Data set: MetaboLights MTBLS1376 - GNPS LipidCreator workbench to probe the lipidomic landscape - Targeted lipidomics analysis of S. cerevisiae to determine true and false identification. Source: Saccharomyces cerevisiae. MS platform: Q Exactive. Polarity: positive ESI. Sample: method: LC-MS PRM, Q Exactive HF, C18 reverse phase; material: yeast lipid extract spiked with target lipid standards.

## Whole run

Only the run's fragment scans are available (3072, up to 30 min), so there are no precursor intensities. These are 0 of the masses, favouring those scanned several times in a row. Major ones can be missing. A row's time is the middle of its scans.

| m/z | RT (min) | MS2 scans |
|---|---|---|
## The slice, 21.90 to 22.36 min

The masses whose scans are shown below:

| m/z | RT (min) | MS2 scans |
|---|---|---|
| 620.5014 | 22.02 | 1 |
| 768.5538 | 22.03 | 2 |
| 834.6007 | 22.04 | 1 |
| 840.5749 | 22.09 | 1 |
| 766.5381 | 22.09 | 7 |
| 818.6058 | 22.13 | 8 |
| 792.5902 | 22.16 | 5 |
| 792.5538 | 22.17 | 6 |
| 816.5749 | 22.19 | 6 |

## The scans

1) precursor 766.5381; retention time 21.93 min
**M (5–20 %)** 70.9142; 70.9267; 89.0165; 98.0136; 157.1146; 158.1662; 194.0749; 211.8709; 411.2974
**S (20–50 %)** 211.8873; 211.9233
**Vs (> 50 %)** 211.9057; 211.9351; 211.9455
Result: Best ion formula, uncertain: C43H77NO8P+. The call may need more than this one scan. Much of the strong signal is not assigned to this ion.

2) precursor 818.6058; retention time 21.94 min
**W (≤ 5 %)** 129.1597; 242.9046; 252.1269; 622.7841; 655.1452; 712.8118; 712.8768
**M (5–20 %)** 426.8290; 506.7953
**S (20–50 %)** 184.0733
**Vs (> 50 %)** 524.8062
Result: Best ion formula, uncertain: C48H85NO7P+. This scan alone may not settle the call. Much of the strong signal is not assigned to this ion.

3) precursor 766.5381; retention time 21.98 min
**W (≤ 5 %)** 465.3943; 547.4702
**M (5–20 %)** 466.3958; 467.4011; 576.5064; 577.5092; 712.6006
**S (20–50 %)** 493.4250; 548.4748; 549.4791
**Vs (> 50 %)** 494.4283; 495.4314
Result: Best ion formula, uncertain: C43H77NO8P+.

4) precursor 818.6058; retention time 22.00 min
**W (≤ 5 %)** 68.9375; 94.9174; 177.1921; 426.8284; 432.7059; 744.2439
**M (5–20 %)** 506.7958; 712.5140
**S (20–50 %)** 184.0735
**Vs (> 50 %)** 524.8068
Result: Best ion formula, uncertain: C48H85NO7P+. This scan alone may not settle the call. Much of the strong signal is not assigned to this ion.

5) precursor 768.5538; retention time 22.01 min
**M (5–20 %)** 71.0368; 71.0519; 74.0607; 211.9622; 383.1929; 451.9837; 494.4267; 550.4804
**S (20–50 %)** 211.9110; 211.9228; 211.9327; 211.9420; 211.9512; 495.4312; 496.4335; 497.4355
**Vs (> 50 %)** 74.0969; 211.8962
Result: Best ion formula, uncertain: C43H79NO8P+. Much of the strong signal is not assigned to this ion.

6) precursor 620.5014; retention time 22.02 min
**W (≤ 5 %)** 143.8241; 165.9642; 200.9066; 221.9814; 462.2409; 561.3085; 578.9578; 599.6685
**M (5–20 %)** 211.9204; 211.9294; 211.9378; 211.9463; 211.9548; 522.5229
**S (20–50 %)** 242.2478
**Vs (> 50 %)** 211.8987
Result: Best ion formula, uncertain: C34H71NO6P+. Much of the strong signal is not assigned to this ion.

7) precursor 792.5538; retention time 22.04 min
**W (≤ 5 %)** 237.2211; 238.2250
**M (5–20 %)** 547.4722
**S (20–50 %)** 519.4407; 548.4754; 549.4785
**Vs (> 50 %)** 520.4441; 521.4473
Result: Best ion formula, uncertain: C45H79NO8P+.
Annotated peaks:
  m/z 519.4407 C33H59O4+
  m/z 547.4722 C35H63O4+

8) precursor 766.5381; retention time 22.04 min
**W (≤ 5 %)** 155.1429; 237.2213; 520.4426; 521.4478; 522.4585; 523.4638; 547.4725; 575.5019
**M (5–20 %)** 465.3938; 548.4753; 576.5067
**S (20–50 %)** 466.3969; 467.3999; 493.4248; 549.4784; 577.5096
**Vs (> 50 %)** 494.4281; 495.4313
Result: Best ion formula, uncertain: C43H77NO8P+.

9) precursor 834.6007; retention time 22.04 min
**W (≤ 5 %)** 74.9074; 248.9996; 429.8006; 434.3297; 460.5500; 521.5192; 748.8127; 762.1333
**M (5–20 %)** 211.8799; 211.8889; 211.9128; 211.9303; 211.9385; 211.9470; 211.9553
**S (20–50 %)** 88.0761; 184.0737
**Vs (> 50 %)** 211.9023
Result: Best ion formula, uncertain: C48H85NO8P+. Much of the strong signal is not assigned to this ion.

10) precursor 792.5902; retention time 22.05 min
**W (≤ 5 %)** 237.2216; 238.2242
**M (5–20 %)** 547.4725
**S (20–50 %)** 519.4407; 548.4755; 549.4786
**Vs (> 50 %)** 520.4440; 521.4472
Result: Best ion formula, uncertain: C46H83NO7P+.
Annotated peaks:
  m/z 519.4407 C33H59O4+
  m/z 547.4725 C35H63O4+

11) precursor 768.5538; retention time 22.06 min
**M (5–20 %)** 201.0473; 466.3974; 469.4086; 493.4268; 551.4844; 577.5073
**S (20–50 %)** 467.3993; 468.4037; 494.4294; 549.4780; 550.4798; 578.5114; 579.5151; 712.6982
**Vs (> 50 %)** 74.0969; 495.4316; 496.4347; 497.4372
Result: Best ion formula, uncertain: C43H79NO8P+.

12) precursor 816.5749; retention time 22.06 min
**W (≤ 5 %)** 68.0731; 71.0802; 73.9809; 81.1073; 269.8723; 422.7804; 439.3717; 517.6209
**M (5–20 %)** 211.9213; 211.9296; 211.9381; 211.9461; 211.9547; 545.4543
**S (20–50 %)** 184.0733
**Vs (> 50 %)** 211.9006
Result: Best ion formula, uncertain: C44H83NO10P+. The call may need more than this one scan. Much of the strong signal is not assigned to this ion.

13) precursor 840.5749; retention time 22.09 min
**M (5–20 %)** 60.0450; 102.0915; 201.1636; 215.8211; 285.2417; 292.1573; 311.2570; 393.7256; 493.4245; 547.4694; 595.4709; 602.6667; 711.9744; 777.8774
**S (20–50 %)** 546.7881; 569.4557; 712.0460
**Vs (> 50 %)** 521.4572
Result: Best ion formula, uncertain: C46H83NO10P+.
Annotated peaks:
  m/z 201.1636 C15H21+
  m/z 285.2417 C17H33O3+
  m/z 493.4245 C31H57O4+
  m/z 521.4572 C33H61O4+

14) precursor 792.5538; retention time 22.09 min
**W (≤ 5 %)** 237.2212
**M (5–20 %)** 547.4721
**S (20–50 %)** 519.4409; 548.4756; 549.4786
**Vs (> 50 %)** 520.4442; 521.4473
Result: Best ion formula, uncertain: C45H79NO8P+.
Annotated peaks:
  m/z 519.4409 C33H59O4+
  m/z 547.4721 C35H63O4+

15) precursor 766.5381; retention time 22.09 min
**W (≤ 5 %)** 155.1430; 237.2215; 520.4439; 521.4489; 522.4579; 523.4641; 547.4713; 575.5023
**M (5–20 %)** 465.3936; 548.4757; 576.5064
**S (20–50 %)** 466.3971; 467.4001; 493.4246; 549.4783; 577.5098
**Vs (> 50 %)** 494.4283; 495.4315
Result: Best ion formula, uncertain: C43H77NO8P+.

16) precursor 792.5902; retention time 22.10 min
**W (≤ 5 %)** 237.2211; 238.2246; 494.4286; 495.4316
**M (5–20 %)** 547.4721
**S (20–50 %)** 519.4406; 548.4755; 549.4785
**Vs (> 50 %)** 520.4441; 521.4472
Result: Best ion formula, uncertain: C46H83NO7P+.
Annotated peaks:
  m/z 519.4406 C33H59O4+
  m/z 547.4721 C35H63O4+

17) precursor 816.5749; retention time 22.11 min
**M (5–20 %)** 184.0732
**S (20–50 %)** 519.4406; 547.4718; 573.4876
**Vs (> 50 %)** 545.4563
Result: Best ion formula, uncertain: C44H83NO10P+.
Annotated peaks:
  m/z 519.4406 C33H59O4+
  m/z 545.4563 C35H61O4+
  m/z 547.4718 C35H63O4+
  m/z 573.4876 C37H65O4+

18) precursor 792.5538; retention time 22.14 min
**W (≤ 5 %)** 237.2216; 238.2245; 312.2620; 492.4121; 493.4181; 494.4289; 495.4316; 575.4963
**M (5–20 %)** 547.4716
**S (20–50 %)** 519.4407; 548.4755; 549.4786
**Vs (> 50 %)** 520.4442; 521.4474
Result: Best ion formula, uncertain: C45H79NO8P+.
Annotated peaks:
  m/z 519.4407 C33H59O4+
  m/z 547.4716 C35H63O4+

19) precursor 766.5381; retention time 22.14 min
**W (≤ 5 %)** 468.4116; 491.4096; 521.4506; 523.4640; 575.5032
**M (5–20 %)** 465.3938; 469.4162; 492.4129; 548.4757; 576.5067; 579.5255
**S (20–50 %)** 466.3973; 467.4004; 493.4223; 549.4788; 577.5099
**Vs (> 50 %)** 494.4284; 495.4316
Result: Best ion formula, uncertain: C43H77NO8P+.
Annotated peaks:
  m/z 465.3938 C29H53O4+
  m/z 491.4096 C31H55O4+
  m/z 575.5032 C37H67O4+

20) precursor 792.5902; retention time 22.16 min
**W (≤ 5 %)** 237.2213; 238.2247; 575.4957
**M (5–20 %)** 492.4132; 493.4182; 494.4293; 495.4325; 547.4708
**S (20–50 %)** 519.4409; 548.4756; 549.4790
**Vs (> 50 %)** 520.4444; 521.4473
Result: Best ion formula, uncertain: C46H83NO7P+.
Annotated peaks:
  m/z 519.4409 C33H59O4+

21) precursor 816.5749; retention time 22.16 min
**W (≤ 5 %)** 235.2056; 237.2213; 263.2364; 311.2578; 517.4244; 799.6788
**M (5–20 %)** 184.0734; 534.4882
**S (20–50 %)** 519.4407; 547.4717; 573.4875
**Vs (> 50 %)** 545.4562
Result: Best ion formula, uncertain: C44H83NO10P+.
Annotated peaks:
  m/z 519.4407 C33H59O4+
  m/z 534.4882 C34H64NO3+
  m/z 545.4562 C35H61O4+
  m/z 547.4717 C35H63O4+
  m/z 573.4875 C37H65O4+

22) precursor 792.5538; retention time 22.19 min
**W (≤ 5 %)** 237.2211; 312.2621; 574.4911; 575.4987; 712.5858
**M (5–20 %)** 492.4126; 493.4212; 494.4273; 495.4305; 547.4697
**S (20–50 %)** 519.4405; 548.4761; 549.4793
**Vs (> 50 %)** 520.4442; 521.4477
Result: Best ion formula, uncertain: C45H79NO8P+.
Annotated peaks:
  m/z 519.4405 C33H59O4+

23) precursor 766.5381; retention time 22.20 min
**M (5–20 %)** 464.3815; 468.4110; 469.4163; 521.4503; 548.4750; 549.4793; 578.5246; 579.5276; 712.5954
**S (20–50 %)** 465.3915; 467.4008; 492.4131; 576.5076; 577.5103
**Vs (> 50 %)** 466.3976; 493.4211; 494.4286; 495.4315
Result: Best ion formula, uncertain: C43H77NO8P+.

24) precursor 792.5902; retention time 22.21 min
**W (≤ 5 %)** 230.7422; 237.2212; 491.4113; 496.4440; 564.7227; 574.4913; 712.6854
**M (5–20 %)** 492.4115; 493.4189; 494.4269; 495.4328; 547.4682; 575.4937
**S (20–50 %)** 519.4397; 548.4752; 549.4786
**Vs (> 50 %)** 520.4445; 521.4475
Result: Best ion formula, uncertain: C46H83NO7P+.
Annotated peaks:
  m/z 519.4397 C33H59O4+

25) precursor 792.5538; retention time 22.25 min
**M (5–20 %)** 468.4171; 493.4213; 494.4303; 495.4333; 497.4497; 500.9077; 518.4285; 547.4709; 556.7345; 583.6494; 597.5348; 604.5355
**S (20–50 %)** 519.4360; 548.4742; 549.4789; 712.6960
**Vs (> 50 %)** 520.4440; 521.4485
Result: Best ion formula, uncertain: C45H79NO8P+.

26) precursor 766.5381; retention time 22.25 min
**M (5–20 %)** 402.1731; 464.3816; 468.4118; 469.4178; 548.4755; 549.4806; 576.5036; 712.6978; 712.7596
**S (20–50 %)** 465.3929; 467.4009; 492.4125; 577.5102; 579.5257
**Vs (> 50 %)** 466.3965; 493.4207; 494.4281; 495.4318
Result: Best ion formula, uncertain: C43H77NO8P+.

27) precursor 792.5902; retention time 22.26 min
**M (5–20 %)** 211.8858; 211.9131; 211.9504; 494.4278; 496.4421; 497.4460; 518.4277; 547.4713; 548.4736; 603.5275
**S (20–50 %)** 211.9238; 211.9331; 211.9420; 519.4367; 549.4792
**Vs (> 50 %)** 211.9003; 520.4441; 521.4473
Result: Best ion formula, uncertain: C46H83NO7P+. The call may need more than this one scan. Much of the strong signal is not assigned to this ion.

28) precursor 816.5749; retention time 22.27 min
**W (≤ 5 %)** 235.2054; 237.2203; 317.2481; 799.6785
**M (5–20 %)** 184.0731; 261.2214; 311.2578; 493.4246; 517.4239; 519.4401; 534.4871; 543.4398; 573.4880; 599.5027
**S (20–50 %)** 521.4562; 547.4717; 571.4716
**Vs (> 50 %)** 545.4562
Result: Best ion formula, uncertain: C44H83NO10P+.
Annotated peaks:
  m/z 261.2214 C18H29O+
  m/z 311.2578 C19H35O3+
  m/z 317.2481 C21H33O2+
  m/z 493.4246 C31H57O4+
  m/z 519.4401 C33H59O4+
  m/z 521.4562 C33H61O4+
  m/z 534.4871 C34H64NO3+
  m/z 543.4398 C35H59O4+
  m/z 545.4562 C35H61O4+
  m/z 547.4717 C35H63O4+
  m/z 571.4716 C37H63O4+
  m/z 573.4880 C37H65O4+
  m/z 599.5027 C39H67O4+

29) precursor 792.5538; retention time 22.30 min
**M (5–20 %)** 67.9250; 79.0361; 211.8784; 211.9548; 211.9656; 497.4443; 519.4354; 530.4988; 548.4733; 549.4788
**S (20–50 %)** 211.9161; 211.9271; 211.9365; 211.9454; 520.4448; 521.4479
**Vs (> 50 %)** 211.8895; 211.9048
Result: Best ion formula, uncertain: C45H79NO8P+. Much of the strong signal is not assigned to this ion.

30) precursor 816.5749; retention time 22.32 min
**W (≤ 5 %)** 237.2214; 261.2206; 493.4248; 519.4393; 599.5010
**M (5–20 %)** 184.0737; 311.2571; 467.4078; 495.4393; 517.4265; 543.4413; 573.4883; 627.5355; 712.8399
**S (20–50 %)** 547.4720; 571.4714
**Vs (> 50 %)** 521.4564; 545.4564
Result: Best ion formula, uncertain: C44H83NO10P+.
Annotated peaks:
  m/z 261.2206 C18H29O+
  m/z 517.4265 C33H57O4+
  m/z 521.4564 C33H61O4+
  m/z 543.4413 C35H59O4+
  m/z 545.4564 C35H61O4+
  m/z 547.4720 C35H63O4+
  m/z 571.4714 C37H63O4+
  m/z 573.4883 C37H65O4+
  m/z 627.5355 C41H71O4+

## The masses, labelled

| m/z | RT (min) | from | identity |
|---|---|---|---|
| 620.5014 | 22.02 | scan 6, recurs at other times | tentatively C34H71NO6P+ (the spectrum may be mixed) (perhaps background, or a peak's tail) |
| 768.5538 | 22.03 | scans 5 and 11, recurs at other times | tentatively C43H79NO8P+ (the spectrum may be mixed) (perhaps background, or a peak's tail) |
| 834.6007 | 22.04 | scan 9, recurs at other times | tentatively C48H85NO8P+ (the spectrum may be mixed) (perhaps background, or a peak's tail) |
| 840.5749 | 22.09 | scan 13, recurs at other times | tentatively C46H83NO10P+ (perhaps background, or a peak's tail) |
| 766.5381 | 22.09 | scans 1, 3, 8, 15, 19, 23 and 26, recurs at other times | tentatively C43H77NO8P+ (the spectrum may be mixed) (perhaps background, or a peak's tail) |
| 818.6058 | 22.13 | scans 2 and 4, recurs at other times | tentatively C48H85NO7P+ (the spectrum may be mixed) (perhaps background, or a peak's tail) |
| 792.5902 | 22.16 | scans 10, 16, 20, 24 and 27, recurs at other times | tentatively C46H83NO7P+ (perhaps background, or a peak's tail) |
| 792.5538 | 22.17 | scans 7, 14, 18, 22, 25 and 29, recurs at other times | tentatively C45H79NO8P+ (perhaps background, or a peak's tail) |
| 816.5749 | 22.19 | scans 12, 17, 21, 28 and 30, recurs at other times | tentatively C44H83NO10P+ (the spectrum may be mixed) (perhaps background, or a peak's tail) |